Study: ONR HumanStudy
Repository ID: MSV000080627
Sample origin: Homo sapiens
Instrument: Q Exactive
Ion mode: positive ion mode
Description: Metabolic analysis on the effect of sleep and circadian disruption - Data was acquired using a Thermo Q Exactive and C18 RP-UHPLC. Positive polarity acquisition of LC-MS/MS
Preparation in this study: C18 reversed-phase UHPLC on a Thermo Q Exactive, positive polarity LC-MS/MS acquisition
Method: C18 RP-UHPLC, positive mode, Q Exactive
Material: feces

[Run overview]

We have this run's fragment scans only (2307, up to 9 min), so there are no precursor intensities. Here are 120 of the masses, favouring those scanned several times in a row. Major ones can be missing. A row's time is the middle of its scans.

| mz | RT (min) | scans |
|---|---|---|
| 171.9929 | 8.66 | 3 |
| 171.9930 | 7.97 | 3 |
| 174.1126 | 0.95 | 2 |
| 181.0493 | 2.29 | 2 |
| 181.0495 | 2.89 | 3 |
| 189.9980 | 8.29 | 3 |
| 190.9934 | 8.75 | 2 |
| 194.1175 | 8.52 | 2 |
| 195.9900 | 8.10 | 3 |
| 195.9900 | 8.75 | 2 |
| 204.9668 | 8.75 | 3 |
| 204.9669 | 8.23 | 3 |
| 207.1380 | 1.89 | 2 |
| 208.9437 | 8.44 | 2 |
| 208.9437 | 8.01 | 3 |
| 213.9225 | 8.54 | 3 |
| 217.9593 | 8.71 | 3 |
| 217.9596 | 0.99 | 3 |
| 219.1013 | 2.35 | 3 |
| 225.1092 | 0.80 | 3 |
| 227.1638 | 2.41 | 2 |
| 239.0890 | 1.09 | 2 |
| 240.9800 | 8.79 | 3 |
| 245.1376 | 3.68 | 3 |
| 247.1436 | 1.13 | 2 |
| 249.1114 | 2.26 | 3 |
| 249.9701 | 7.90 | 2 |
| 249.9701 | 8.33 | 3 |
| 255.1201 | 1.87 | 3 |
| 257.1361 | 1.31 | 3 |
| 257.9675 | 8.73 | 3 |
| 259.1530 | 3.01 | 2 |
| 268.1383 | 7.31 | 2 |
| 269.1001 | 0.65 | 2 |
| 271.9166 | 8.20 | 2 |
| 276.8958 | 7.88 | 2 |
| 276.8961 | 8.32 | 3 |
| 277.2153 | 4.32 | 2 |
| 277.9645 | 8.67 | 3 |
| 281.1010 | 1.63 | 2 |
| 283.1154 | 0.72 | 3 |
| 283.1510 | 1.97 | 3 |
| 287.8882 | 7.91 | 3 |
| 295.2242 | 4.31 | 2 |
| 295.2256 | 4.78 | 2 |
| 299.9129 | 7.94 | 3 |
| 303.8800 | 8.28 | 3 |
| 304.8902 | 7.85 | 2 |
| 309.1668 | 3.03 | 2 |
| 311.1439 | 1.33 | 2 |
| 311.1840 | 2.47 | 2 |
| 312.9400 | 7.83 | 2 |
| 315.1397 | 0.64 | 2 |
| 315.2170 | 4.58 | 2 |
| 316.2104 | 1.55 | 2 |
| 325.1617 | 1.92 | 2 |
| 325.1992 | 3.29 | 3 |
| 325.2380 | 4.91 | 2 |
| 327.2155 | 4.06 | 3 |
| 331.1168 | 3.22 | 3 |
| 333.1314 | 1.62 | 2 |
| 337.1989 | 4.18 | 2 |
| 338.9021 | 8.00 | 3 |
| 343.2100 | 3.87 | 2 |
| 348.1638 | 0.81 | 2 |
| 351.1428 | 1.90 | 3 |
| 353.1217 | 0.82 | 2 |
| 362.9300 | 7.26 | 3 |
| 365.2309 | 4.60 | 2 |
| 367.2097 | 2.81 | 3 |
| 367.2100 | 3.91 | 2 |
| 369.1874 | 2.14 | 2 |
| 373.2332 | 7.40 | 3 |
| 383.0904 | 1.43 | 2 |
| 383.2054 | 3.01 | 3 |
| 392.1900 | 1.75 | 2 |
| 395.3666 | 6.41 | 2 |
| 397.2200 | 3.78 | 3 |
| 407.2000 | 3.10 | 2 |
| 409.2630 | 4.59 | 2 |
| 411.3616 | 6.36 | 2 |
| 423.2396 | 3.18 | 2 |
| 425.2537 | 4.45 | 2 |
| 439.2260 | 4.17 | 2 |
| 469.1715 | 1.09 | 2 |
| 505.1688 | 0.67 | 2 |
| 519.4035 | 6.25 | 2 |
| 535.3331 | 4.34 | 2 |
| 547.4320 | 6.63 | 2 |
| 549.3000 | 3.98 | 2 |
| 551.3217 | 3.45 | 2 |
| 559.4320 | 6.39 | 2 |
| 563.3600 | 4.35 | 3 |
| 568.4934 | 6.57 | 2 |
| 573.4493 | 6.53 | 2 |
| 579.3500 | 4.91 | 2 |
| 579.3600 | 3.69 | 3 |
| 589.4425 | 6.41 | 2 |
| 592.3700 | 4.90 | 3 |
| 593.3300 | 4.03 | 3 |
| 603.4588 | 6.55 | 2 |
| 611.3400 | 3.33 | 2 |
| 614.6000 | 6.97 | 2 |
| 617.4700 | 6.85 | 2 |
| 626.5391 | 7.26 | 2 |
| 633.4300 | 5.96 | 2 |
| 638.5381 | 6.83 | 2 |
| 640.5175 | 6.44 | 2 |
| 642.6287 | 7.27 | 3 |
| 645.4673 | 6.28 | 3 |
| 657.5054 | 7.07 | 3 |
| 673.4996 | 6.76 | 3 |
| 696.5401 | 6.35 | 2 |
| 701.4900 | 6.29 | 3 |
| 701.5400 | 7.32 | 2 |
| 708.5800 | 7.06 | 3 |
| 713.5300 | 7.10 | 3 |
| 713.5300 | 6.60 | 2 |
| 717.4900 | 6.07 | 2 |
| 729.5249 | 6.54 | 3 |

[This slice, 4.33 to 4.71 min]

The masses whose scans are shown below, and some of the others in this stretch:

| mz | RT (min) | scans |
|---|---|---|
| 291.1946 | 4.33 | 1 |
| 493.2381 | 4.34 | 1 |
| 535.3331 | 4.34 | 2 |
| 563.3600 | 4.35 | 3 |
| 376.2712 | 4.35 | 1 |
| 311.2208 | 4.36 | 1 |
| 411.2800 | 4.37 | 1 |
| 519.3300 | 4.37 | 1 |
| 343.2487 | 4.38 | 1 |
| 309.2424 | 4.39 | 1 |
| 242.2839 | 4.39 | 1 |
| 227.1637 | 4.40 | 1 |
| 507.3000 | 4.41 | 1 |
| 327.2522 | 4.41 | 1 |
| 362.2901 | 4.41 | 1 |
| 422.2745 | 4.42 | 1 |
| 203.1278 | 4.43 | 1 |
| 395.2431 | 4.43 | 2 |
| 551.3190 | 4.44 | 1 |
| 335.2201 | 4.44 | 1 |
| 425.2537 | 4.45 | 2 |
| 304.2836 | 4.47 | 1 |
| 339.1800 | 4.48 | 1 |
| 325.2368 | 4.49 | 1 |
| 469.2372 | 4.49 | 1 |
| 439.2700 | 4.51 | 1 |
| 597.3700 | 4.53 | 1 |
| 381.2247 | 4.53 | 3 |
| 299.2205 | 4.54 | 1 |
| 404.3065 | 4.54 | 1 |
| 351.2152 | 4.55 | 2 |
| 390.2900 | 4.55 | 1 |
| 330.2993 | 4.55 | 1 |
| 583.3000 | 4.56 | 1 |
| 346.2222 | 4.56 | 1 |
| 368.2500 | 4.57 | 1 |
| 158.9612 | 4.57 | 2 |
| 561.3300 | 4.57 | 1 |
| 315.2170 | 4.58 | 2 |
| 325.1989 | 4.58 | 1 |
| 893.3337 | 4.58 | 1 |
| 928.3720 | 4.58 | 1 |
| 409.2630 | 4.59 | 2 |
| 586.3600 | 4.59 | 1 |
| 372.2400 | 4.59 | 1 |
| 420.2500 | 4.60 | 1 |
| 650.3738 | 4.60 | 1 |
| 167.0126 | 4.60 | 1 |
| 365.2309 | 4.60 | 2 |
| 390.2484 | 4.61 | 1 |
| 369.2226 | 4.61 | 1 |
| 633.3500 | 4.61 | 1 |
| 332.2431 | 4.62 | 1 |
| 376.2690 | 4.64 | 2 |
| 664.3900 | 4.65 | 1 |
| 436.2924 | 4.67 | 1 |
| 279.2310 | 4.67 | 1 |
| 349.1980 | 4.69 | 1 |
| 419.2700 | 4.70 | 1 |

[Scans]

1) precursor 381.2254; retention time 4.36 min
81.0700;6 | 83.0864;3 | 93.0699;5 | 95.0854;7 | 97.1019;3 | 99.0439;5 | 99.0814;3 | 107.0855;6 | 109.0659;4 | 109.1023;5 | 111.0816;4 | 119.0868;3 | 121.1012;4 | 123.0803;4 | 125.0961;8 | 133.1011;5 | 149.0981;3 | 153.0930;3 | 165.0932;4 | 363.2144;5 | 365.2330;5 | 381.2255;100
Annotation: C19H34NaO6+; most likely C19H34O6 as [M+Na]+. No structure assigned. This ion alone may not settle the call.

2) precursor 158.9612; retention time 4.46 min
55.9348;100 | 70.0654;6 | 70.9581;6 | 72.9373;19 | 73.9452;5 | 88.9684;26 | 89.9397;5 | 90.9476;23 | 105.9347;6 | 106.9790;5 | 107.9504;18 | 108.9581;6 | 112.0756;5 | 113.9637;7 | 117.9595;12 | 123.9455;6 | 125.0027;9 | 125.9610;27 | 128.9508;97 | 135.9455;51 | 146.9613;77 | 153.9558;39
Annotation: Likely inorganic or metal-containing ion.

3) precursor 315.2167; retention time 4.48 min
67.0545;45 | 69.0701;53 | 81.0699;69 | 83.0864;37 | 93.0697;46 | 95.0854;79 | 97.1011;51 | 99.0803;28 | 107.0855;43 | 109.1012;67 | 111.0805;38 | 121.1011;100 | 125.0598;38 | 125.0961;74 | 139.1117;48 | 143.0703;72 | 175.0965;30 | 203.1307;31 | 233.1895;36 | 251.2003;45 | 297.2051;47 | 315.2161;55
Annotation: Fragment formulas: 143.0703 C7H11O3+, 95.0854 C7H11+, 81.0699 C6H9+. Composition C17H31O5+; not identified further.

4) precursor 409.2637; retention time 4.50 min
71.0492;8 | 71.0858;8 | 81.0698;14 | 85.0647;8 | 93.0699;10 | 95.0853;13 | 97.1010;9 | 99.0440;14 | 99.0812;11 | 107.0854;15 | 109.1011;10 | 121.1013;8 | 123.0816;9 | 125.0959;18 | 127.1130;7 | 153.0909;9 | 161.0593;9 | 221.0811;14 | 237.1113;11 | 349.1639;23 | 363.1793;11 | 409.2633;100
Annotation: By mass alone: 107.0854 C8H11+, 99.0812 C6H11O+, 95.0853 C7H11+, 93.0699 C7H9+, 81.0698 C6H9+. Formula: undetermined. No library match.

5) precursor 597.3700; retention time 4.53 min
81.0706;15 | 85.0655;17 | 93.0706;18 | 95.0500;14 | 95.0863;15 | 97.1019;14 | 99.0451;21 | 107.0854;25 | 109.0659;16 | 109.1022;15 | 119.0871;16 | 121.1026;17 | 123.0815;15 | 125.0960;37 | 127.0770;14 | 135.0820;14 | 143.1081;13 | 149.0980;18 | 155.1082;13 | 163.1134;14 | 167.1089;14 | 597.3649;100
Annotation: By mass alone: 109.0659 C7H9O+, 107.0854 C8H11+, 99.0451 C5H7O2+, 93.0706 C7H9+, 85.0655 C5H9O+. Formula: undetermined. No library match.

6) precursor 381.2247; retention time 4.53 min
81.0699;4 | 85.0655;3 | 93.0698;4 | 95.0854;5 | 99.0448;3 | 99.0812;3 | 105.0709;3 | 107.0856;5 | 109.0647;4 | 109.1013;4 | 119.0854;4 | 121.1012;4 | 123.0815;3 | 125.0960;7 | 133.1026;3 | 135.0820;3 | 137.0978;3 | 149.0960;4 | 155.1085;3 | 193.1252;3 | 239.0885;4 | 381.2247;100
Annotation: C19H34NaO6+; most likely C19H34O6 as [M+Na]+. No structure assigned. This ion alone may not settle the call.

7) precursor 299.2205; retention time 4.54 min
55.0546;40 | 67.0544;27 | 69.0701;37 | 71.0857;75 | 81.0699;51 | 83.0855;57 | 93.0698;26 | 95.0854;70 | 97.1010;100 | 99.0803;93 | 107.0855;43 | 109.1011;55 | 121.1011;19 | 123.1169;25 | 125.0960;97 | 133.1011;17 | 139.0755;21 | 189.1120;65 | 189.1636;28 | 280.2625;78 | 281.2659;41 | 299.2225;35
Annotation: Ion formula probably C17H31O4+.

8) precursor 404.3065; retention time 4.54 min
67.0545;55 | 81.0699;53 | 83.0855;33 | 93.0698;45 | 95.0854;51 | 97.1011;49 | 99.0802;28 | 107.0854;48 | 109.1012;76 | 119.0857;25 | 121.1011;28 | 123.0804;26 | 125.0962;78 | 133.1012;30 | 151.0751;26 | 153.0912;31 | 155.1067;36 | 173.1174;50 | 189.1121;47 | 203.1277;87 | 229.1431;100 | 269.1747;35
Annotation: By mass alone: 109.1012 C8H13+, 97.1011 C7H13+, 95.0854 C7H11+, 81.0699 C6H9+, 67.0545 C5H7+. Formula: undetermined. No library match.

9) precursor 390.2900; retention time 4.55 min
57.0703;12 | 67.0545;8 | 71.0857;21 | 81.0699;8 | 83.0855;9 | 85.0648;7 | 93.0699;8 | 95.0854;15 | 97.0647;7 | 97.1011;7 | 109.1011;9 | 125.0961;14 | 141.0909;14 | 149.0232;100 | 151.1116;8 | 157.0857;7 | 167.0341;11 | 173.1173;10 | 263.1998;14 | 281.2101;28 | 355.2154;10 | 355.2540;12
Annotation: Neutral losses: H2O + NH3 to 355.2540. By mass alone: 109.1011 C8H13+, 95.0854 C7H11+, 83.0855 C6H11+, 71.0857 C5H11+, 57.0703 C4H9+. Formula: undetermined. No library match.

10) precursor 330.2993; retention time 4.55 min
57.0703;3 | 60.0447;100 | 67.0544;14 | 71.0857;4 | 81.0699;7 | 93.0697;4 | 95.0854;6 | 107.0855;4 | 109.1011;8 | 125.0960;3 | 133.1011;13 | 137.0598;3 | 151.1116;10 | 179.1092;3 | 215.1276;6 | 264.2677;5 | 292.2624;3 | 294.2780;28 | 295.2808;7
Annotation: Fragment formulas: 294.2780 C19H36NO+, 67.0544 C5H7+, 60.0447 C2H6NO+. C19H40NO3+; most likely C19H39NO3 as [M+H]+. No structure assigned.
Ranked candidates for C19H39NO3 [M+H]+: Penaresidin A, CCC(C)C(O)CCCCCCCCCCC1NC(CO)C1O, p=6% | CCC(C)CC(O)CCCCCCCCCC1NC(CO)C1O, p=4% | none of these, p=90%

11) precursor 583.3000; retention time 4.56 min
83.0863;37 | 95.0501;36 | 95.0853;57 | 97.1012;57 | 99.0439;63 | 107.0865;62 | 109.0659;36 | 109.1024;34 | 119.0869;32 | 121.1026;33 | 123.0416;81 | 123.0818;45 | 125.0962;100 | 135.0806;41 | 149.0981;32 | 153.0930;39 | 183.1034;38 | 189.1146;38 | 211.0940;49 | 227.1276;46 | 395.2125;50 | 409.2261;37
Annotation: By mass alone: 109.0659 C7H9O+, 107.0865 C8H11+, 97.1012 C7H13+, 95.0853 C7H11+, 83.0863 C6H11+. Formula: undetermined. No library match.

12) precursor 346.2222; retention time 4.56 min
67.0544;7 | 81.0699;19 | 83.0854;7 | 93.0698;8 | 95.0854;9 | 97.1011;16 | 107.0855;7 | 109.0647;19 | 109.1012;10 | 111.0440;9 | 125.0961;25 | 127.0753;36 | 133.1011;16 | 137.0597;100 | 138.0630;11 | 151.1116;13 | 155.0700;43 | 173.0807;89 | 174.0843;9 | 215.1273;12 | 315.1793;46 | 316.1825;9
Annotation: Assigned product ions: 173.0807 C8H13O4+, 137.0597 C8H9O2+. C17H32NO6+; most likely C17H28O6 as [M+NH4]+. No structure assigned.

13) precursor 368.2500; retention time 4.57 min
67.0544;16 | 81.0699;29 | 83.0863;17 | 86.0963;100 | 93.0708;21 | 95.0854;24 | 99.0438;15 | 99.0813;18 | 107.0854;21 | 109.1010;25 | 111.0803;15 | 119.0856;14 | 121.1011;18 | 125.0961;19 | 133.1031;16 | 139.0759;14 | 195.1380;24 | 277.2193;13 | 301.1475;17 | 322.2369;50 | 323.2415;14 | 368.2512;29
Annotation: By mass alone: 109.1010 C8H13+, 107.0854 C8H11+, 95.0854 C7H11+, 86.0963 C5H12N+, 81.0699 C6H9+. Formula: undetermined. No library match.

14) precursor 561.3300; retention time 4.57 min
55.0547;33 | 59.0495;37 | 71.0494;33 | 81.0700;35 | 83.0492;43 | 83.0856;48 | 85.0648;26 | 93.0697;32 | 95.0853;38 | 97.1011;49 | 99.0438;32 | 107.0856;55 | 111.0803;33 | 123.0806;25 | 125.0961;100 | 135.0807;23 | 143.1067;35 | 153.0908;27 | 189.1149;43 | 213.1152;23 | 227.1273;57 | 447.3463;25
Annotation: Ion formula probably C28H49O11+.

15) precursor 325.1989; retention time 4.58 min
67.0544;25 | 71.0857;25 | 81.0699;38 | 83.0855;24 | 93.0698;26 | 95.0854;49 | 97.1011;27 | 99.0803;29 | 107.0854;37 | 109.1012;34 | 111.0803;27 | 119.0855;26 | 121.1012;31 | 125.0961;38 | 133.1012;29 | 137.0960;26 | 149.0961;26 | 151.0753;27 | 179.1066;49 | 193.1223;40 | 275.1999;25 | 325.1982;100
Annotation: Fragment formulas: 179.1066 C11H15O2+, 95.0854 C7H11+. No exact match. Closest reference: FA 18:3;O2 ([M+H-H2O]+ 293.2111), shifted by +31.9898 (+O2). That gives C18H29O5+. The formula is firmer than the structure.

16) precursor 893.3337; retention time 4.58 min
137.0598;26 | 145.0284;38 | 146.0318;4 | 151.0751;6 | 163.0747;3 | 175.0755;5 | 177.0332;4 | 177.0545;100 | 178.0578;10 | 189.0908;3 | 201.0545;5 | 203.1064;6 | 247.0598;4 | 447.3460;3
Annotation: Assigned product ions: 203.1064 C13H15O2+, 177.0545 C10H9O3+, 175.0755 C11H11O2+, 151.0751 C9H11O2+, 145.0284 C9H5O2+, 137.0598 C8H9O2+. Composition C50H53O15+; not identified further.

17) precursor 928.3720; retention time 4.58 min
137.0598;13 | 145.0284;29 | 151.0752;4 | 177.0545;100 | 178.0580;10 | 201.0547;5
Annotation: C50H58NO16+; most likely C50H54O16 as [M+NH4]+. No structure assigned.

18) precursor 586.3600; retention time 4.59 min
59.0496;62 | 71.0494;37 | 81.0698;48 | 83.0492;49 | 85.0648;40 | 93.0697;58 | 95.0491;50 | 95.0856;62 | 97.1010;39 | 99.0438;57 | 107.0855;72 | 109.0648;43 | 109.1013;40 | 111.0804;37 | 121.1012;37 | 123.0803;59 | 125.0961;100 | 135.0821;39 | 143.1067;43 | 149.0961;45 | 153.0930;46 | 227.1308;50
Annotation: Ion formula probably C28H53NNaO10+. This ion alone may not settle the call.

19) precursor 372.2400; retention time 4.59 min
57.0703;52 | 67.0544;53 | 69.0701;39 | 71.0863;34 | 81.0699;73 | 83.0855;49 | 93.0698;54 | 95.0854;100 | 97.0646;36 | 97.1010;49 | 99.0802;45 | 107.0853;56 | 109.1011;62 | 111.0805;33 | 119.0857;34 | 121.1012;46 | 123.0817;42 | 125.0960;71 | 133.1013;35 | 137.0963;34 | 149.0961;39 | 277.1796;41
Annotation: By mass alone: 109.1011 C8H13+, 107.0853 C8H11+, 95.0854 C7H11+, 93.0698 C7H9+, 81.0699 C6H9+. Candidate ion formulas, none certain: C19H34NO6+, score 0.26. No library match.

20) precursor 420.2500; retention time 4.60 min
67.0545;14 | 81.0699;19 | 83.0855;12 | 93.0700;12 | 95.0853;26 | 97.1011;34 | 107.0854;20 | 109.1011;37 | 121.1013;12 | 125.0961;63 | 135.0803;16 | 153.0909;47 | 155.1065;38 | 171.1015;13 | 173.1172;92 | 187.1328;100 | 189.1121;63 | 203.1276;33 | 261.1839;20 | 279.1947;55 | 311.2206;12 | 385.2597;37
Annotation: By mass alone: 109.1011 C8H13+, 107.0854 C8H11+, 97.1011 C7H13+, 95.0853 C7H11+, 81.0699 C6H9+. Formula: undetermined. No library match.

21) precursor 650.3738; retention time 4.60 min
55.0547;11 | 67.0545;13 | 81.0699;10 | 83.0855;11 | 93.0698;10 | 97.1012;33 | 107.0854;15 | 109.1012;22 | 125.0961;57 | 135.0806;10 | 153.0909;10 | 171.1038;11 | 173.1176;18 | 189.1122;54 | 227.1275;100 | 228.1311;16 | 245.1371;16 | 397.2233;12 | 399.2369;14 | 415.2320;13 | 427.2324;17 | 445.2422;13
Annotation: Fragments: 227.1275 C12H19O4+, 189.1122 C9H17O4+. Ion formula probably C31H56NO13+.

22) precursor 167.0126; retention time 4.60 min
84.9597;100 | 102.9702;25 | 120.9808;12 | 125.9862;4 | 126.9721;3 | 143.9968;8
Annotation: Likely inorganic or metal-containing ion.

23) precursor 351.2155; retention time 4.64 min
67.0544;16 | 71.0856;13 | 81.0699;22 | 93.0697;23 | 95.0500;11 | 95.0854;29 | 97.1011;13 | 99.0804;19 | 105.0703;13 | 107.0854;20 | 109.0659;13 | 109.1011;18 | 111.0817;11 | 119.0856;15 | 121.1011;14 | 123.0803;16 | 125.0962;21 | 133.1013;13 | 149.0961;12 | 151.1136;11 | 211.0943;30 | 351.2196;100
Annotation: Assigned product ions: 95.0854 C7H11+, 93.0697 C7H9+, 81.0699 C6H9+. Ion formula probably C20H31O5+.

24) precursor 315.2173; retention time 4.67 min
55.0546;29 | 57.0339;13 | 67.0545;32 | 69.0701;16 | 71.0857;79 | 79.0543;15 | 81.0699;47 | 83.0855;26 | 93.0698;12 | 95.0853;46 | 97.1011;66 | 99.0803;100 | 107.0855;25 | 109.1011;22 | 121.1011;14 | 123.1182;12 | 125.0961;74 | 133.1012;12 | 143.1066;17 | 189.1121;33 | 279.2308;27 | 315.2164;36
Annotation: C17H31O5+; most likely C17H30O5 as [M+H]+. No structure assigned. A better scan would help confirm this.

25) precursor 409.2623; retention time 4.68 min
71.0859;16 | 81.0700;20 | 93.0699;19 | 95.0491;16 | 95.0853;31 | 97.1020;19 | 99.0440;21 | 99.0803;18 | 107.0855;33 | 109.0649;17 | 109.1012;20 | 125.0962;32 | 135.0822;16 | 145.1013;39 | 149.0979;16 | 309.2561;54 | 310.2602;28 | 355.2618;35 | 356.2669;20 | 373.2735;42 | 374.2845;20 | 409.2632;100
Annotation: By mass alone: 145.1013 C11H13+, 109.1012 C8H13+, 107.0855 C8H11+, 95.0853 C7H11+, 81.0700 C6H9+. Formula: undetermined. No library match.

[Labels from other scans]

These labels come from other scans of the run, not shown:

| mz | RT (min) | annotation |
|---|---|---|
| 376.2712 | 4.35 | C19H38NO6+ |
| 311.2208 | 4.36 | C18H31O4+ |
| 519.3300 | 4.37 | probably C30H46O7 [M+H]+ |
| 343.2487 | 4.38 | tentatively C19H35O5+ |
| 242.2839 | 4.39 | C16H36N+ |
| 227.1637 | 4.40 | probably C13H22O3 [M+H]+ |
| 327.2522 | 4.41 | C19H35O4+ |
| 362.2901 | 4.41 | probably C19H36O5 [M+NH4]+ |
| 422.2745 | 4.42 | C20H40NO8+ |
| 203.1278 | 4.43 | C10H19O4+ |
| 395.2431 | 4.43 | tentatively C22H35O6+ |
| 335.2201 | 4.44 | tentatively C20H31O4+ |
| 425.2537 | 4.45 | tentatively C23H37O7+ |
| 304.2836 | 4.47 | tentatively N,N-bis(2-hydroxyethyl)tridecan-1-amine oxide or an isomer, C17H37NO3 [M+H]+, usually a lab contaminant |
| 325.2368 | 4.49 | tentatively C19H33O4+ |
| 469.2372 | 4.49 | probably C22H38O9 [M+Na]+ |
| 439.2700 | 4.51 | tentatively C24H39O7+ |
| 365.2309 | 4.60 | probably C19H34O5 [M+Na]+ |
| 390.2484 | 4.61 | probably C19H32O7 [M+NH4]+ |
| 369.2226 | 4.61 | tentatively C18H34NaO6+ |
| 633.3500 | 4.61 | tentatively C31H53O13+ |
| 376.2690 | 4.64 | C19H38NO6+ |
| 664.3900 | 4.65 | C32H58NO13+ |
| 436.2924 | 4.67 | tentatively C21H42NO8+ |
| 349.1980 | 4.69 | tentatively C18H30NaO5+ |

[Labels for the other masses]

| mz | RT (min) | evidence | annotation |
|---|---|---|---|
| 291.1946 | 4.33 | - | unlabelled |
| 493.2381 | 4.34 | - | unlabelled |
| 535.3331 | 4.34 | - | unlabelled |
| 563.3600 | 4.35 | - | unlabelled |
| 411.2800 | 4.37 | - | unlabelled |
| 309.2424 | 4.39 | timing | probably [M+H-2H2O]+ of the molecule that gives 362.2901 (C19H36O5) |
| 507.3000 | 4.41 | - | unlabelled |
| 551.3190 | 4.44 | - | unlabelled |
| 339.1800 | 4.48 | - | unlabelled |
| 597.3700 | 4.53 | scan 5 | unlabelled |
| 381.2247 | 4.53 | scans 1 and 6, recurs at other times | probably C19H34O6 [M+Na]+ (perhaps background, or a peak's tail) |
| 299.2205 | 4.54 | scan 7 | tentatively C17H31O4+ |
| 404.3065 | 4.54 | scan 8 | unlabelled |
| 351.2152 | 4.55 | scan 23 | tentatively C20H31O5+ |
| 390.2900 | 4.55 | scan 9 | unlabelled |
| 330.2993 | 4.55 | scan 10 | probably C19H39NO3 [M+H]+ |
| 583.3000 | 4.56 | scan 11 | unlabelled |
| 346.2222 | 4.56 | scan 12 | probably C17H28O6 [M+NH4]+ |
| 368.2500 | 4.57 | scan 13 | unlabelled |
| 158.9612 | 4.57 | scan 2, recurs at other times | probably an inorganic or metal-containing ion (perhaps background, or a peak's tail) |
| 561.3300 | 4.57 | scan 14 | tentatively C28H49O11+ |
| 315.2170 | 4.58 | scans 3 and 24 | probably C17H30O5 [M+H]+ |
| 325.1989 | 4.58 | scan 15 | C18H29O5+ |
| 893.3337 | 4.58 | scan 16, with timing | probably [M+H-H2O]+ of the molecule that gives 928.3720 (C50H54O16) |
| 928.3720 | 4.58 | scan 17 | probably C50H54O16 [M+NH4]+ |
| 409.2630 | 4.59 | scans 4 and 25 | unlabelled |
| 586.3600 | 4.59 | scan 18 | tentatively C28H53NNaO10+ |
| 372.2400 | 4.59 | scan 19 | unlabelled |
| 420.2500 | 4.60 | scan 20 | unlabelled |
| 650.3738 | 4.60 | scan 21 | tentatively C31H56NO13+ |
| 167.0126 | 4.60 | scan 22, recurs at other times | probably an inorganic or metal-containing ion (perhaps background, or a peak's tail) |
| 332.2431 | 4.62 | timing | probably [M+NH4]+ of the molecule that gives 315.2170 (C17H30O5) |
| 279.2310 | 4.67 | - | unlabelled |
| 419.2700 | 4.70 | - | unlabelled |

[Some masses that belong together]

- At 4.41 min, 2 masses probably come from one molecule, C19H36O5: 362.2901 [M+NH4]+ and 309.2424 [M+H-2H2O]+.
- At 4.58 min, 2 masses probably come from one molecule, C17H30O5: 315.2170 [M+H]+ and 332.2431 [M+NH4]+.
- At 4.58 min, 2 masses probably come from one molecule, C50H54O16: 928.3720 [M+NH4]+ and 893.3337 [M+H-H2O]+.